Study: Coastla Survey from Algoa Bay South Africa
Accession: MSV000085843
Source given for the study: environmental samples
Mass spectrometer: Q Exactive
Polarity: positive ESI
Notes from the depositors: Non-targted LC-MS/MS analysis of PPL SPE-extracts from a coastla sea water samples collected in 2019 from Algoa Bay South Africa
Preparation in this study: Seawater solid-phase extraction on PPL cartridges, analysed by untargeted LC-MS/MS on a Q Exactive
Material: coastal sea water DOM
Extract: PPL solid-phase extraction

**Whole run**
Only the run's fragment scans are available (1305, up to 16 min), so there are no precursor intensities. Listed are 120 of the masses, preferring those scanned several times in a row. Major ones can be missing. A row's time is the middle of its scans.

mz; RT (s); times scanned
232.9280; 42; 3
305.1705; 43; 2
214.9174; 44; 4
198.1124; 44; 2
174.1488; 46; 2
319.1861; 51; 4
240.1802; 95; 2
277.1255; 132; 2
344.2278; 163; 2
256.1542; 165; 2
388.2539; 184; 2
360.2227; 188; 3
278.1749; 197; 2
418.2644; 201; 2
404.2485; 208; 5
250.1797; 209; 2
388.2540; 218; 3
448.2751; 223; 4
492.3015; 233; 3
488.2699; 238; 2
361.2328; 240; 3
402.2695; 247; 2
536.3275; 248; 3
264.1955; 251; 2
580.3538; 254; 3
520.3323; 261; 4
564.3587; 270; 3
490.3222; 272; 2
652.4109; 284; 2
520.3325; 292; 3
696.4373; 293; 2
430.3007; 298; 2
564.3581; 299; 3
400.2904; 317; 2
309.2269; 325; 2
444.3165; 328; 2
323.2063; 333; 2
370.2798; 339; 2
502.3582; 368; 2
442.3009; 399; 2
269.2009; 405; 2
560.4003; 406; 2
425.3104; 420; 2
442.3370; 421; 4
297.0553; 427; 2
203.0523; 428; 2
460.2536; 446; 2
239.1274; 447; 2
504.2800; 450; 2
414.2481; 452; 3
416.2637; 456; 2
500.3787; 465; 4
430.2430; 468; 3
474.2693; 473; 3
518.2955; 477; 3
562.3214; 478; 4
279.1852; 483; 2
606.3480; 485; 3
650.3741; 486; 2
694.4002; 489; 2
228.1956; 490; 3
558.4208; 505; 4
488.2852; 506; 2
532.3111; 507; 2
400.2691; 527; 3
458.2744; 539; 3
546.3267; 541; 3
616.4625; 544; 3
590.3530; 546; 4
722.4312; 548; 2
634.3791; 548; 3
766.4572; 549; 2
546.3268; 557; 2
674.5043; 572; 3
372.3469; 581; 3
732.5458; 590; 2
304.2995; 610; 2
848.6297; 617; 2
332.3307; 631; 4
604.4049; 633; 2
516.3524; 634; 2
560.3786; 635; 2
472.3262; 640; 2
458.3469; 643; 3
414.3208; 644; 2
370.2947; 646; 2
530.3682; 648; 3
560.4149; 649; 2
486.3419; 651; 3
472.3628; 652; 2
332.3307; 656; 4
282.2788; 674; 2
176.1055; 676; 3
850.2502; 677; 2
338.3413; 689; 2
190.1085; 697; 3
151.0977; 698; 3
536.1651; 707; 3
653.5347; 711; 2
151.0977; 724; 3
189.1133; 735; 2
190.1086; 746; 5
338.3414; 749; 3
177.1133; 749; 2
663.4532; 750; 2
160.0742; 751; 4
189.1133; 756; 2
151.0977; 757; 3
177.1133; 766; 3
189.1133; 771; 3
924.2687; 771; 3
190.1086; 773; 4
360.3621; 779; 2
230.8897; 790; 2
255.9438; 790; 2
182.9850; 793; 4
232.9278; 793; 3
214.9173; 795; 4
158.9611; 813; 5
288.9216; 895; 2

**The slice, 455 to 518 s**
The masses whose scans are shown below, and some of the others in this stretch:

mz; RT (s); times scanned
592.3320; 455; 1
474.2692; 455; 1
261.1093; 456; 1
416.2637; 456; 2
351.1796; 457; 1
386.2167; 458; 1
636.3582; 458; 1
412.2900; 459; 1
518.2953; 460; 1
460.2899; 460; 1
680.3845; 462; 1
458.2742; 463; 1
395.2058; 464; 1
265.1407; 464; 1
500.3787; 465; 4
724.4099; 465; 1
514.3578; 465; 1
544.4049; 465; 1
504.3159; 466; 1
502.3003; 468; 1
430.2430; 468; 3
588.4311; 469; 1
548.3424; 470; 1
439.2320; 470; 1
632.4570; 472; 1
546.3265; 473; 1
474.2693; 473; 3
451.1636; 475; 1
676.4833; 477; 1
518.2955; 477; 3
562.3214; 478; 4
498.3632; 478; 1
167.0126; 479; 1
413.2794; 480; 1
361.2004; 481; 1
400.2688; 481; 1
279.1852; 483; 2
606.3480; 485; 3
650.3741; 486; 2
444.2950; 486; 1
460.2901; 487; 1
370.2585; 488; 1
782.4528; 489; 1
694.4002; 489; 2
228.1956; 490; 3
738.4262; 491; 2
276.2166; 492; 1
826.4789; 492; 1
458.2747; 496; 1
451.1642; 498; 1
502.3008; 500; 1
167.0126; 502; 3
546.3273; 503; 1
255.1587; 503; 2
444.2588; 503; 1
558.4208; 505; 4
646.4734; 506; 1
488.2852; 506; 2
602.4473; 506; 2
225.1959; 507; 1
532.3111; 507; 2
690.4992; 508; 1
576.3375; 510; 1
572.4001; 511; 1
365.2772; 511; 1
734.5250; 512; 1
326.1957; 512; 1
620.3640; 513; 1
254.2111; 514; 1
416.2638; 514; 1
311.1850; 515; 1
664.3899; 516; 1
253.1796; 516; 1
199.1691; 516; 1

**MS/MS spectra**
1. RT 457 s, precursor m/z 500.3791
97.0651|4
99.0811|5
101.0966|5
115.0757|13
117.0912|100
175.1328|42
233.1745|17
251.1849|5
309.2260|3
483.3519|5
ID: [M+NH4]+ of C24H50O9, probably PPG (8), CC(O)COC(C)COC(C)COC(C)COC(C)COC(C)COC(C)COC(C)CO.
Ranked candidates for C24H50O9 [M+NH4]+:
  PPG (8), CC(O)COC(C)COC(C)COC(C)COC(C)COC(C)COC(C)COC(C)CO (77%)
  OCCCOCCCOCCCOCCCOCCCOCCCOCCCOCCCO (5%)
  CC(O)COC(C)COC(C)COC(C)COCC(C)OCC(C)OCC(C)OCC(C)O (4%)
  other (14%)
Fragment ions:
  233.1745 C12H25O4+
  175.1328 C9H19O3+
  117.0912 C6H13O2+
  115.0757 C6H11O2+
  101.0966 C6H13O+
  99.0811 C6H11O+
  97.0651 C6H9O+

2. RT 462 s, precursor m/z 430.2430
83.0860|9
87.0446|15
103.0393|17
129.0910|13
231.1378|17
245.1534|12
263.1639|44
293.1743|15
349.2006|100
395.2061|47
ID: Ion C21H36NO8+, likely [M+NH4]+ of C21H32O8; structure open.
Fragment ions:
  395.2061 C21H31O7+
  263.1639 C16H23O3+
  231.1378 C15H19O2+
  129.0910 C7H13O2+
  103.0393 C4H7O3+
  87.0446 C4H7O2+
  83.0860 C6H11+

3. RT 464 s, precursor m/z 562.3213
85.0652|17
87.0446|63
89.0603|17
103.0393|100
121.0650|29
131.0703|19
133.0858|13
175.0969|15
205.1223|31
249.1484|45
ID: Ion C27H48NO11+, likely [M+NH4]+ of C27H44O11; structure open.
Fragment ions:
  249.1484 C15H21O3+
  205.1223 C13H17O2+
  175.0969 C8H15O4+
  131.0703 C6H11O3+
  121.0650 C8H9O+
  103.0393 C4H7O3+
  89.0603 C4H9O2+
  87.0446 C4H7O2+
  85.0652 C5H9O+

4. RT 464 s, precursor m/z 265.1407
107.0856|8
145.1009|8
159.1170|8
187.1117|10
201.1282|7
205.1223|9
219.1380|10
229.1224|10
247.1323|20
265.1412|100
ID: Tentative composition C13H22NaO4+.
Fragment ions:
  265.1412 C13H22NaO4+ (precursor)
  205.1223 C13H17O2+
  187.1117 C13H15O+
  159.1170 C12H15+
  145.1009 C11H13+
  107.0856 C8H11+

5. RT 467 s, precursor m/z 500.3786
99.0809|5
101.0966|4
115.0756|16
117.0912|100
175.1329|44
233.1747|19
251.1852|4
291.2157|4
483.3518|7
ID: [M+NH4]+ of C24H50O9, probably PPG (8), CC(O)COC(C)COC(C)COC(C)COC(C)COC(C)COC(C)COC(C)CO.
Ranked candidates for C24H50O9 [M+NH4]+:
  PPG (8), CC(O)COC(C)COC(C)COC(C)COC(C)COC(C)COC(C)COC(C)CO (77%)
  OCCCOCCCOCCCOCCCOCCCOCCCOCCCOCCCO (5%)
  CC(O)COC(C)COC(C)COC(C)COCC(C)OCC(C)OCC(C)OCC(C)O (4%)
  other (14%)
Fragment ions:
  233.1747 C12H25O4+
  175.1329 C9H19O3+
  117.0912 C6H13O2+
  115.0756 C6H11O2+
  101.0966 C6H13O+
  99.0809 C6H11O+

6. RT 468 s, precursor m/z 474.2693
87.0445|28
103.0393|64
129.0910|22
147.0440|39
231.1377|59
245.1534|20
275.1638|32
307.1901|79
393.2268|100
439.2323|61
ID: Ion C23H40NO9+, likely [M+NH4]+ of C23H36O9; structure open.
Fragment ions:
  439.2323 C23H35O8+
  245.1534 C16H21O2+
  231.1377 C15H19O2+
  147.0440 C9H7O2+
  129.0910 C7H13O2+
  103.0393 C4H7O3+
  87.0445 C4H7O2+

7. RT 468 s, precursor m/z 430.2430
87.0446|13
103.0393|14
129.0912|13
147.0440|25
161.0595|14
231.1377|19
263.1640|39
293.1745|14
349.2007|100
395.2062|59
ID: Ion C21H36NO8+, likely [M+NH4]+ of C21H32O8; structure open.
Fragment ions:
  395.2062 C21H31O7+
  349.2007 C20H29O5+
  293.1745 C17H25O4+
  263.1640 C16H23O3+
  231.1377 C15H19O2+
  161.0595 C10H9O2+
  147.0440 C9H7O2+
  129.0912 C7H13O2+
  103.0393 C4H7O3+
  87.0446 C4H7O2+

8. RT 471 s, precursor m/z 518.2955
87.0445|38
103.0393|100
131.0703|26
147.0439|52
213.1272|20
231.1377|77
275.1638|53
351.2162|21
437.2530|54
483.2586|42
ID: Ion C25H44NO10+, likely [M+NH4]+ of C25H40O10; structure open.
Fragment ions:
  483.2586 C25H39O9+
  437.2530 C24H37O7+
  231.1377 C15H19O2+
  213.1272 C15H17O+
  147.0439 C9H7O2+
  131.0703 C6H11O3+
  103.0393 C4H7O3+
  87.0445 C4H7O2+

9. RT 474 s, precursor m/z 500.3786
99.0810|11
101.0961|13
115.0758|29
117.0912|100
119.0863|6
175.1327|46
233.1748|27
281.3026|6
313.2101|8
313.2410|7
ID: [M+NH4]+ of C24H50O9, probably PPG (8), CC(O)COC(C)COC(C)COC(C)COC(C)COC(C)COC(C)COC(C)CO.
Ranked candidates for C24H50O9 [M+NH4]+:
  PPG (8), CC(O)COC(C)COC(C)COC(C)COC(C)COC(C)COC(C)COC(C)CO (75%)
  OCCCOCCCOCCCOCCCOCCCOCCCOCCCOCCCO (5%)
  CC(O)COC(C)COC(C)COC(C)COCC(C)OCC(C)OCC(C)OCC(C)O (4%)
  other (16%)
Fragment ions:
  233.1748 C12H25O4+
  175.1327 C9H19O3+
  119.0863 C9H11+
  117.0912 C6H13O2+
  115.0758 C6H11O2+
  101.0961 C6H13O+
  99.0810 C6H11O+

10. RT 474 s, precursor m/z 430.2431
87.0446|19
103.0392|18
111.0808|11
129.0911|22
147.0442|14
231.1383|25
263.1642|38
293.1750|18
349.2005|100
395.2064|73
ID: Ion C21H36NO8+, likely [M+NH4]+ of C21H32O8; structure open.
Fragment ions:
  395.2064 C21H31O7+
  293.1750 C17H25O4+
  263.1642 C16H23O3+
  231.1383 C15H19O2+
  147.0442 C9H7O2+
  129.0911 C7H13O2+
  111.0808 C7H11O+
  103.0392 C4H7O3+
  87.0446 C4H7O2+

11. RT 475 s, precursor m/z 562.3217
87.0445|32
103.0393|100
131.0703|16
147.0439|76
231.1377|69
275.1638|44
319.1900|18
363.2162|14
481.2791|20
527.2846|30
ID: Ion C27H48NO11+, likely [M+NH4]+ of C27H44O11; structure open.
Fragment ions:
  231.1377 C15H19O2+
  147.0439 C9H7O2+
  131.0703 C6H11O3+
  103.0393 C4H7O3+
  87.0445 C4H7O2+

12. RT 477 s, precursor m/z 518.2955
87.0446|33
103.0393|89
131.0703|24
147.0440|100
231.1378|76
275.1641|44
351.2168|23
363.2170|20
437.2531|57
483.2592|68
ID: Ion C25H44NO10+, likely [M+NH4]+ of C25H40O10; structure open.
Fragment ions:
  483.2592 C25H39O9+
  437.2531 C24H37O7+
  351.2168 C20H31O5+
  275.1641 C17H23O3+
  231.1378 C15H19O2+
  147.0440 C9H7O2+
  131.0703 C6H11O3+
  103.0393 C4H7O3+
  87.0446 C4H7O2+

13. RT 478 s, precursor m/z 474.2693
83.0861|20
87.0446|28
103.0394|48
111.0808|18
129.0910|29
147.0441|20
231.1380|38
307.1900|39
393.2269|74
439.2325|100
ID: Ion C23H40NO9+, likely [M+NH4]+ of C23H36O9; structure open.
Fragment ions:
  439.2325 C23H35O8+
  393.2269 C22H33O6+
  231.1380 C15H19O2+
  147.0441 C9H7O2+
  129.0910 C7H13O2+
  111.0808 C7H11O+
  103.0394 C4H7O3+
  87.0446 C4H7O2+
  83.0861 C6H11+

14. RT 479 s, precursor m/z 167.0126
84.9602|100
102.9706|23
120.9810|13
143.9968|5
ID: Reads as inorganic or metal-containing ion.

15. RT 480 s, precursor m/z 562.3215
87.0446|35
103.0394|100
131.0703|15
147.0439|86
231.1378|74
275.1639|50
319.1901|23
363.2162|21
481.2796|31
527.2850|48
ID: Ion C27H48NO11+, likely [M+NH4]+ of C27H44O11; structure open.
Fragment ions:
  527.2850 C27H43O10+
  481.2796 C26H41O8+
  231.1378 C15H19O2+
  147.0439 C9H7O2+
  131.0703 C6H11O3+
  103.0394 C4H7O3+
  87.0446 C4H7O2+

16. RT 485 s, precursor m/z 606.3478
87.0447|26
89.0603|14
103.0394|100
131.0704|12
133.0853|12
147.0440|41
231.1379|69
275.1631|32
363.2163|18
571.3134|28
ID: Ion C29H52NO12+, likely [M+NH4]+ of C29H48O12; structure open.
Fragment ions:
  571.3134 C29H47O11+
  231.1379 C15H19O2+
  147.0440 C9H7O2+
  131.0704 C6H11O3+
  103.0394 C4H7O3+
  89.0603 C4H9O2+
  87.0447 C4H7O2+

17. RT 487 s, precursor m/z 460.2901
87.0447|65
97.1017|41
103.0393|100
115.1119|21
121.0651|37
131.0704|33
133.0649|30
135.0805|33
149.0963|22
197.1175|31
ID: Tentative composition C23H42NO8+.
Fragment ions:
  197.1175 C11H17O3+
  149.0963 C10H13O+
  135.0805 C9H11O+
  133.0649 C9H9O+
  131.0704 C6H11O3+
  121.0651 C8H9O+
  115.1119 C7H15O+
  103.0393 C4H7O3+
  97.1017 C7H13+
  87.0447 C4H7O2+

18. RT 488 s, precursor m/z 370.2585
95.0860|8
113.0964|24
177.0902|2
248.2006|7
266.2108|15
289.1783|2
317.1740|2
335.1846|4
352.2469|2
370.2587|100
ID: Composition C20H36NO5+; not identified further.
Fragment ions:
  370.2587 C20H36NO5+ (precursor)
  248.2006 C16H26NO+
  113.0964 C7H13O+
  95.0860 C7H11+

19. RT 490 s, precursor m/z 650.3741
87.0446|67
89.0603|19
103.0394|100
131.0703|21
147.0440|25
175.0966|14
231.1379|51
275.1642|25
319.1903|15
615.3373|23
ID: Ion C31H56NO13+, likely [M+NH4]+ of C31H52O13; structure open.
Fragment ions:
  615.3373 C31H51O12+
  319.1903 C19H27O4+
  275.1642 C17H23O3+
  231.1379 C15H19O2+
  175.0966 C8H15O4+
  147.0440 C9H7O2+
  131.0703 C6H11O3+
  103.0394 C4H7O3+
  89.0603 C4H9O2+
  87.0446 C4H7O2+

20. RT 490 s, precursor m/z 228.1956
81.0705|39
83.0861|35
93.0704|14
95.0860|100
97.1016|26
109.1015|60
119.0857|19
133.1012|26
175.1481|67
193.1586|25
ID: Composition C13H26NO2+; not identified further.
Fragment ions:
  193.1586 C13H21O+
  175.1481 C13H19+
  119.0857 C9H11+
  109.1015 C8H13+
  97.1016 C7H13+
  95.0860 C7H11+
  93.0704 C7H9+
  83.0861 C6H11+
  81.0705 C6H9+

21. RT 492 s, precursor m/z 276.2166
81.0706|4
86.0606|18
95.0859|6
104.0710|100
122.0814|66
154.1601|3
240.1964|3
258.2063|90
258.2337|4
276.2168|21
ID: Ion C14H30NO4+, likely [M+H]+ of C14H29NO4; structure open.
Ranked candidates for C14H29NO4 [M+H]+:
  N-[1,3-dihydroxy-2-(hydroxymethyl)propan-2-yl]decanamide, CCCCCCCCCC(=O)NC(CO)(CO)CO (15%)
  CCCCCCCCCC(=O)OCC(N)(CO)CO (in silico) (8%)
  [bis(2-hydroxyethyl)amino] decanoate, CCCCCCCCCC(=O)ON(CCO)CCO (5%)
  other (72%)
Fragment ions:
  276.2168 C14H30NO4+ (precursor)
  258.2063 C14H28NO3+
  122.0814 C4H12NO3+
  104.0710 C4H10NO2+
  95.0859 C7H11+
  86.0606 C4H8NO+

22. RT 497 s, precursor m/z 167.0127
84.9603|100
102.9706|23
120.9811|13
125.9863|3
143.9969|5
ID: Reads as inorganic or metal-containing ion.

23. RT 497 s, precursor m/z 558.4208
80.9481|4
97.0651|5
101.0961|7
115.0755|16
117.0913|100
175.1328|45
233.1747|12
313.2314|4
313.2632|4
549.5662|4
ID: [M+NH4]+ of C27H56O10; best candidate, uncertain: PPG (9), CC(O)COC(C)COC(C)COC(C)COC(C)COC(C)COC(C)COC(C)COC(C)CO.
Ranked candidates for C27H56O10 [M+NH4]+:
  PPG (9), CC(O)COC(C)COC(C)COC(C)COC(C)COC(C)COC(C)COC(C)COC(C)CO (66%)
  other (34%)
Fragment ions:
  233.1747 C12H25O4+
  175.1328 C9H19O3+
  117.0913 C6H13O2+
  115.0755 C6H11O2+
  101.0961 C6H13O+
  97.0651 C6H9O+

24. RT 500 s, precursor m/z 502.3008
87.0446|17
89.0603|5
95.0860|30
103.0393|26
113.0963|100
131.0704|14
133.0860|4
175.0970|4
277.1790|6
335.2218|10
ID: Ion C25H44NO9+, likely [M+NH4]+ of C25H40O9; structure open.
Fragment ions:
  335.2218 C20H31O4+
  131.0704 C6H11O3+
  113.0963 C7H13O+
  103.0393 C4H7O3+
  95.0860 C7H11+
  89.0603 C4H9O2+
  87.0446 C4H7O2+

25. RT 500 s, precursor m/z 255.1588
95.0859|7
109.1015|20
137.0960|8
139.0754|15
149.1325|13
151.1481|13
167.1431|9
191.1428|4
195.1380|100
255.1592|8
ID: Composition C14H23O4+; not identified further.
Fragment ions:
  255.1592 C14H23O4+ (precursor)
  195.1380 C12H19O2+
  191.1428 C13H19O+
  167.1431 C11H19O+
  151.1481 C11H19+
  149.1325 C11H17+
  139.0754 C8H11O2+
  137.0960 C9H13O+
  109.1015 C8H13+
  95.0859 C7H11+

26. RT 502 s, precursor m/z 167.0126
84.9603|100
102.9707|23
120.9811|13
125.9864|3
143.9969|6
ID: Reads as inorganic or metal-containing ion.

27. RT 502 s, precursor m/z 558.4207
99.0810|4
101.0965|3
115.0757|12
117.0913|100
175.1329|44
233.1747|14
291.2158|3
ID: [M+NH4]+ of C27H56O10; best candidate, uncertain: PPG (9), CC(O)COC(C)COC(C)COC(C)COC(C)COC(C)COC(C)COC(C)COC(C)CO. Likely class: Organooxygen compounds.
Ranked candidates for C27H56O10 [M+NH4]+:
  PPG (9), CC(O)COC(C)COC(C)COC(C)COC(C)COC(C)COC(C)COC(C)COC(C)CO (67%)
  other (33%)
Fragment ions:
  233.1747 C12H25O4+
  175.1329 C9H19O3+
  117.0913 C6H13O2+
  115.0757 C6H11O2+

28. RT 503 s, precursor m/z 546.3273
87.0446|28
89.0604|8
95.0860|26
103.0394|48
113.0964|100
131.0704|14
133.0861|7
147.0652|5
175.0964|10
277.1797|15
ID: Ion C27H48NO10+, likely [M+NH4]+ of C27H44O10; structure open.
Fragment ions:
  277.1797 C17H25O3+
  175.0964 C8H15O4+
  147.0652 C6H11O4+
  131.0704 C6H11O3+
  113.0964 C7H13O+
  103.0394 C4H7O3+
  95.0860 C7H11+
  89.0604 C4H9O2+
  87.0446 C4H7O2+

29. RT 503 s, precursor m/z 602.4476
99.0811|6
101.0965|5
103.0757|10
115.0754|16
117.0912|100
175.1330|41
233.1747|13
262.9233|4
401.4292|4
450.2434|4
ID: Ion C29H64NO11+, likely [M+NH4]+ of C29H60O11; structure open.
Ranked candidates for C29H60O11 [M+NH4]+:
  CC(O)COC(C)COC(C)COC(C)COC(C)COC(C)COC(C)COC(C)COC(C)COCCO (in silico) (13%)
  CC(CO)OCC(C)OCC(C)OCC(C)OCC(C)OCC(C)OCC(C)OCC(C)OCC(C)OCCO (in silico) (7%)
  CCOCC(O)COC(C)COC(C)COC(C)COC(C)COC(C)COC(C)COC(C)COC(C)CO (6%)
  other (74%)
Fragment ions:
  233.1747 C12H25O4+
  175.1330 C9H19O3+
  117.0912 C6H13O2+
  115.0754 C6H11O2+
  103.0757 C5H11O2+
  101.0965 C6H13O+
  99.0811 C6H11O+

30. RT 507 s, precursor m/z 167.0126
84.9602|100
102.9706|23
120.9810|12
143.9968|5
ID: Reads as inorganic or metal-containing ion.

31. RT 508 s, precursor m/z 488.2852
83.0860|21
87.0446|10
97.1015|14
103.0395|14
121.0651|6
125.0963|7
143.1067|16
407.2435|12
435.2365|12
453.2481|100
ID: Tentative composition C24H42NO9+.
Fragment ions:
  453.2481 C24H37O8+
  407.2435 C23H35O6+
  143.1067 C8H15O2+
  125.0963 C8H13O+
  121.0651 C8H9O+
  103.0395 C4H7O3+
  97.1015 C7H13+
  87.0446 C4H7O2+
  83.0860 C6H11+

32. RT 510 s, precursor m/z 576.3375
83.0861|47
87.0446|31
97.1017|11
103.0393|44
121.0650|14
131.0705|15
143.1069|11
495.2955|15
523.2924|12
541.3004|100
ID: Ion C28H50NO11+, likely [M+NH4]+ of C28H46O11; structure open.
Fragment ions:
  541.3004 C28H45O10+
  523.2924 C28H43O9+
  495.2955 C27H43O8+
  143.1069 C8H15O2+
  131.0705 C6H11O3+
  121.0650 C8H9O+
  103.0393 C4H7O3+
  97.1017 C7H13+
  87.0446 C4H7O2+
  83.0861 C6H11+

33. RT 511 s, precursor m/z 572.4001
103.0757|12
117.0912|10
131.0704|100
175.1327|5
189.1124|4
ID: Ion C27H58NO11+, likely [M+NH4]+ of C27H54O11; structure open.
Ranked candidates for C27H54O11 [M+NH4]+:
  CC(O)COC(C)COC(C)COC(C)COC(C)COC(C)COC(C)COC(C)COC(C)C(=O)O (in silico) (21%)
  CC(O)COC(C)COC(C)COC(C)C(=O)OC(C)COC(C)COC(C)COC(C)COC(C)CO (6%)
  CC(O)COC(C)COC(C)COC(C)COC(C)COC(C)COC(C)COC(C)COCCC(=O)O (4%)
  other (69%)
Fragment ions:
  175.1327 C9H19O3+
  131.0704 C6H11O3+
  117.0912 C6H13O2+
  103.0757 C5H11O2+

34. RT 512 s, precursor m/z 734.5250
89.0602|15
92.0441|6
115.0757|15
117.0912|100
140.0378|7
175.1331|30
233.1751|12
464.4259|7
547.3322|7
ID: Fragments with one fitting formula: 117.0912 C6H13O2+, 115.0757 C6H11O2+, 89.0602 C4H9O2+.

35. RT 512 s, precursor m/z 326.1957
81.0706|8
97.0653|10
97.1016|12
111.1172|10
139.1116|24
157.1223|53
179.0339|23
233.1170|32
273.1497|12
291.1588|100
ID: Ion C17H28NO5+, likely [M+NH4]+ of C17H24O5; structure open.
Fragment ions:
  273.1497 C17H21O3+
  233.1170 C14H17O3+
  179.0339 C9H7O4+
  157.1223 C9H17O2+
  139.1116 C9H15O+
  111.1172 C8H15+
  97.1016 C7H13+
  97.0653 C6H9O+
  81.0706 C6H9+

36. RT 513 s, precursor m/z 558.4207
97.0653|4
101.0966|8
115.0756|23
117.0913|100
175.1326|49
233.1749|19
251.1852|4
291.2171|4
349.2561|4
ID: [M+NH4]+ of C27H56O10; best candidate, uncertain: PPG (9), CC(O)COC(C)COC(C)COC(C)COC(C)COC(C)COC(C)COC(C)COC(C)CO.
Ranked candidates for C27H56O10 [M+NH4]+:
  PPG (9), CC(O)COC(C)COC(C)COC(C)COC(C)COC(C)COC(C)COC(C)COC(C)CO (67%)
  other (33%)
Fragment ions:
  233.1749 C12H25O4+
  175.1326 C9H19O3+
  117.0913 C6H13O2+
  115.0756 C6H11O2+
  101.0966 C6H13O+

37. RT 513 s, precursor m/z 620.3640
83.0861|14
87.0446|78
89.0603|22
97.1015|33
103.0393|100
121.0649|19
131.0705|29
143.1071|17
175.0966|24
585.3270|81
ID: Ion C30H54NO12+, likely [M+NH4]+ of C30H50O12; structure open.
Fragment ions:
  585.3270 C30H49O11+
  175.0966 C8H15O4+
  143.1071 C8H15O2+
  131.0705 C6H11O3+
  121.0649 C8H9O+
  103.0393 C4H7O3+
  97.1015 C7H13+
  89.0603 C4H9O2+
  87.0446 C4H7O2+
  83.0861 C6H11+

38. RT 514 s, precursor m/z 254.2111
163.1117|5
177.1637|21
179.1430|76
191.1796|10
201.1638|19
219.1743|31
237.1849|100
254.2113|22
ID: Composition C15H28NO2+; not identified further.
Fragment ions:
  254.2113 C15H28NO2+ (precursor)
  237.1849 C15H25O2+
  219.1743 C15H23O+
  201.1638 C15H21+
  191.1796 C14H23+
  179.1430 C12H19O+
  177.1637 C13H21+

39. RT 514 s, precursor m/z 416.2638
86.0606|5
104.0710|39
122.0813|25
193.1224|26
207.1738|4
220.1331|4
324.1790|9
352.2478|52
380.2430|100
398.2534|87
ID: Composition C21H38NO7+; not identified further.
Fragment ions:
  398.2534 C21H36NO6+
  380.2430 C21H34NO5+
  193.1224 C12H17O2+
  122.0813 C4H12NO3+
  104.0710 C4H10NO2+
  86.0606 C4H8NO+

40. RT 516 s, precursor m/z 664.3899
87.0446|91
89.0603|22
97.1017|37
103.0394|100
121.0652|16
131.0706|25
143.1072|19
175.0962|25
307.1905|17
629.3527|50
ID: Ion C32H58NO13+, likely [M+NH4]+ of C32H54O13; structure open.
Fragment ions:
  629.3527 C32H53O12+
  307.1905 C18H27O4+
  175.0962 C8H15O4+
  143.1072 C8H15O2+
  131.0706 C6H11O3+
  121.0652 C8H9O+
  103.0394 C4H7O3+
  97.1017 C7H13+
  89.0603 C4H9O2+
  87.0446 C4H7O2+

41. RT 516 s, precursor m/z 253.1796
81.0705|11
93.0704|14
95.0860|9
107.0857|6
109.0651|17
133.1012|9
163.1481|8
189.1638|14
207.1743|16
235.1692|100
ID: Composition C15H25O3+; not identified further.
Fragment ions:
  235.1692 C15H23O2+
  207.1743 C14H23O+
  189.1638 C14H21+
  163.1481 C12H19+
  109.0651 C7H9O+
  107.0857 C8H11+
  95.0860 C7H11+
  93.0704 C7H9+
  81.0705 C6H9+

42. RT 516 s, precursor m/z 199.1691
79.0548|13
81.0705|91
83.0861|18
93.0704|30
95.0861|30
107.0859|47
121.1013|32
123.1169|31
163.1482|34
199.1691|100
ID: Composition C12H23O2+; not identified further.
Fragment ions:
  199.1691 C12H23O2+ (precursor)
  163.1482 C12H19+
  123.1169 C9H15+
  121.1013 C9H13+
  107.0859 C8H11+
  95.0861 C7H11+
  93.0704 C7H9+
  83.0861 C6H11+
  81.0705 C6H9+
  79.0548 C6H7+

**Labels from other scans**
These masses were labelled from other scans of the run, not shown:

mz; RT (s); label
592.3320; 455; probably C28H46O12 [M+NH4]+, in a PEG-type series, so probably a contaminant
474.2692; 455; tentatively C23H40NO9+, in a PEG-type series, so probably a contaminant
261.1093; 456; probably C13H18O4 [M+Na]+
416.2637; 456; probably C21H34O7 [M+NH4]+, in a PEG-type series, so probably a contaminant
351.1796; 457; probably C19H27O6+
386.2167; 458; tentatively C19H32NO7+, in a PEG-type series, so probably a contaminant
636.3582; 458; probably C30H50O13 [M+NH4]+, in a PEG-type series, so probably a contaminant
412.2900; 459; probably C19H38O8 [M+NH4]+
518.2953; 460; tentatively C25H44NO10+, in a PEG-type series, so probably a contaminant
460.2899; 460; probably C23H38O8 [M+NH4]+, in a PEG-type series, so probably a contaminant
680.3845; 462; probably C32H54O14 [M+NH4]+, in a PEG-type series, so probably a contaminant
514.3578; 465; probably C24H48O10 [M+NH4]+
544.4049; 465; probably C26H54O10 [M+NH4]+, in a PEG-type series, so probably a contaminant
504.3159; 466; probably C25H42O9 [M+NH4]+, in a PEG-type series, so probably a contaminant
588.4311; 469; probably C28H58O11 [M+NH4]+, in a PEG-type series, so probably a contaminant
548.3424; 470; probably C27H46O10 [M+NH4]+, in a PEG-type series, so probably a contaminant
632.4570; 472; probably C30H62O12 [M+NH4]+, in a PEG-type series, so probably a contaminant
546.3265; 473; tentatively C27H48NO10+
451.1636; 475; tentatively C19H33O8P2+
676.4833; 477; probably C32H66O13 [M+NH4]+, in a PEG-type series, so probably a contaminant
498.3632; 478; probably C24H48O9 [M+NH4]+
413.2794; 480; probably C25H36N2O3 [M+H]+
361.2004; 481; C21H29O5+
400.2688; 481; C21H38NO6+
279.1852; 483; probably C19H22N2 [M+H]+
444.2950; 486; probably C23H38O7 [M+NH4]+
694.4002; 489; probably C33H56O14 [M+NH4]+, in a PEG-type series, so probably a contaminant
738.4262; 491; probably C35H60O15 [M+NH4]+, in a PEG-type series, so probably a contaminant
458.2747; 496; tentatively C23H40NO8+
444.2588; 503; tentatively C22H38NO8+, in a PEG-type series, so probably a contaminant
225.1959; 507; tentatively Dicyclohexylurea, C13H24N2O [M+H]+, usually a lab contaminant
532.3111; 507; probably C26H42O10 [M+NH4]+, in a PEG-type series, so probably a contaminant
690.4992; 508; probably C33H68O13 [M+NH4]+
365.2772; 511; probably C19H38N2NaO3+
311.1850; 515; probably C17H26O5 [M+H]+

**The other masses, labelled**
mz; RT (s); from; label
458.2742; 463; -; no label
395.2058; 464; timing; probably [M+H-H2O]+ of the molecule that gives 430.2430 (C21H32O8), in a PEG-type series, so probably a contaminant
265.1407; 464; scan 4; tentatively C13H22NaO4+
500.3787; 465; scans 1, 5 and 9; likely PPG (8), C24H50O9 [M+NH4]+, usually a lab contaminant
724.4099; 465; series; likely a PEG-type polymer or detergent, in a series 44.026 Da apart in neutral mass
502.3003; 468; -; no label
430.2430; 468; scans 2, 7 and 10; probably C21H32O8 [M+NH4]+, in a PEG-type series, so probably a contaminant
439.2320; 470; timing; probably [M+H-H2O]+ of the molecule that gives 474.2693 (C23H36O9), in a PEG-type series, so probably a contaminant
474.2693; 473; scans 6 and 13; probably C23H36O9 [M+NH4]+, in a PEG-type series, so probably a contaminant
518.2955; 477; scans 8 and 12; probably C25H40O10 [M+NH4]+, in a PEG-type series, so probably a contaminant
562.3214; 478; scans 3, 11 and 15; probably C27H44O11 [M+NH4]+, in a PEG-type series, so probably a contaminant
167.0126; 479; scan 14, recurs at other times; probably an inorganic or metal-containing ion (perhaps background, or a peak's tail)
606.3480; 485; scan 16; probably C29H48O12 [M+NH4]+, in a PEG-type series, so probably a contaminant
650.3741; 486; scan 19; probably C31H52O13 [M+NH4]+, in a PEG-type series, so probably a contaminant
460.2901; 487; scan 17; tentatively C23H42NO8+, in a PEG-type series, so probably a contaminant
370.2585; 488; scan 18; C20H36NO5+
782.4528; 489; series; likely a PEG-type polymer or detergent, in a series 44.026 Da apart in neutral mass
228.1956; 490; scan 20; C13H26NO2+
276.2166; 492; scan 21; probably C14H29NO4 [M+H]+
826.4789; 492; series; likely a PEG-type polymer or detergent, in a series 44.026 Da apart in neutral mass
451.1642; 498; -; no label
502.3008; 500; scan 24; probably C25H40O9 [M+NH4]+
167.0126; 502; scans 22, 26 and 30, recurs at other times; probably an inorganic or metal-containing ion (perhaps background, or a peak's tail)
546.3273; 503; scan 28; probably C27H44O10 [M+NH4]+
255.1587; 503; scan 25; C14H23O4+
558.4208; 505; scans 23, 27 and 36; tentatively PPG (9), C27H56O10 [M+NH4]+, usually a lab contaminant
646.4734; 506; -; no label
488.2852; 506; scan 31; tentatively C24H42NO9+, in a PEG-type series, so probably a contaminant
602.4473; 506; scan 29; probably C29H60O11 [M+NH4]+
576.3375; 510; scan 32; probably C28H46O11 [M+NH4]+, in a PEG-type series, so probably a contaminant
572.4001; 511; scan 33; probably C27H54O11 [M+NH4]+
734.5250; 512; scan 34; no label
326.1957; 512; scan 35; probably C17H24O5 [M+NH4]+, in a PEG-type series, so probably a contaminant
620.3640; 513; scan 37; probably C30H50O12 [M+NH4]+, in a PEG-type series, so probably a contaminant
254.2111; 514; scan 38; C15H28NO2+
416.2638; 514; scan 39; C21H38NO7+, in a PEG-type series, so probably a contaminant
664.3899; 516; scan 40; probably C32H54O13 [M+NH4]+, in a PEG-type series, so probably a contaminant
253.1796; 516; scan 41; C15H25O3+
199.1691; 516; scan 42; C12H23O2+

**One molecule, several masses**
- At 468 s, 2 masses probably come from one molecule, C21H32O8, in a PEG-type series, so probably a contaminant: 430.2430 [M+NH4]+ and 395.2058 [M+H-H2O]+.
- At 473 s, 2 masses probably come from one molecule, C23H36O9, in a PEG-type series, so probably a contaminant: 474.2693 [M+NH4]+ and 439.2320 [M+H-H2O]+.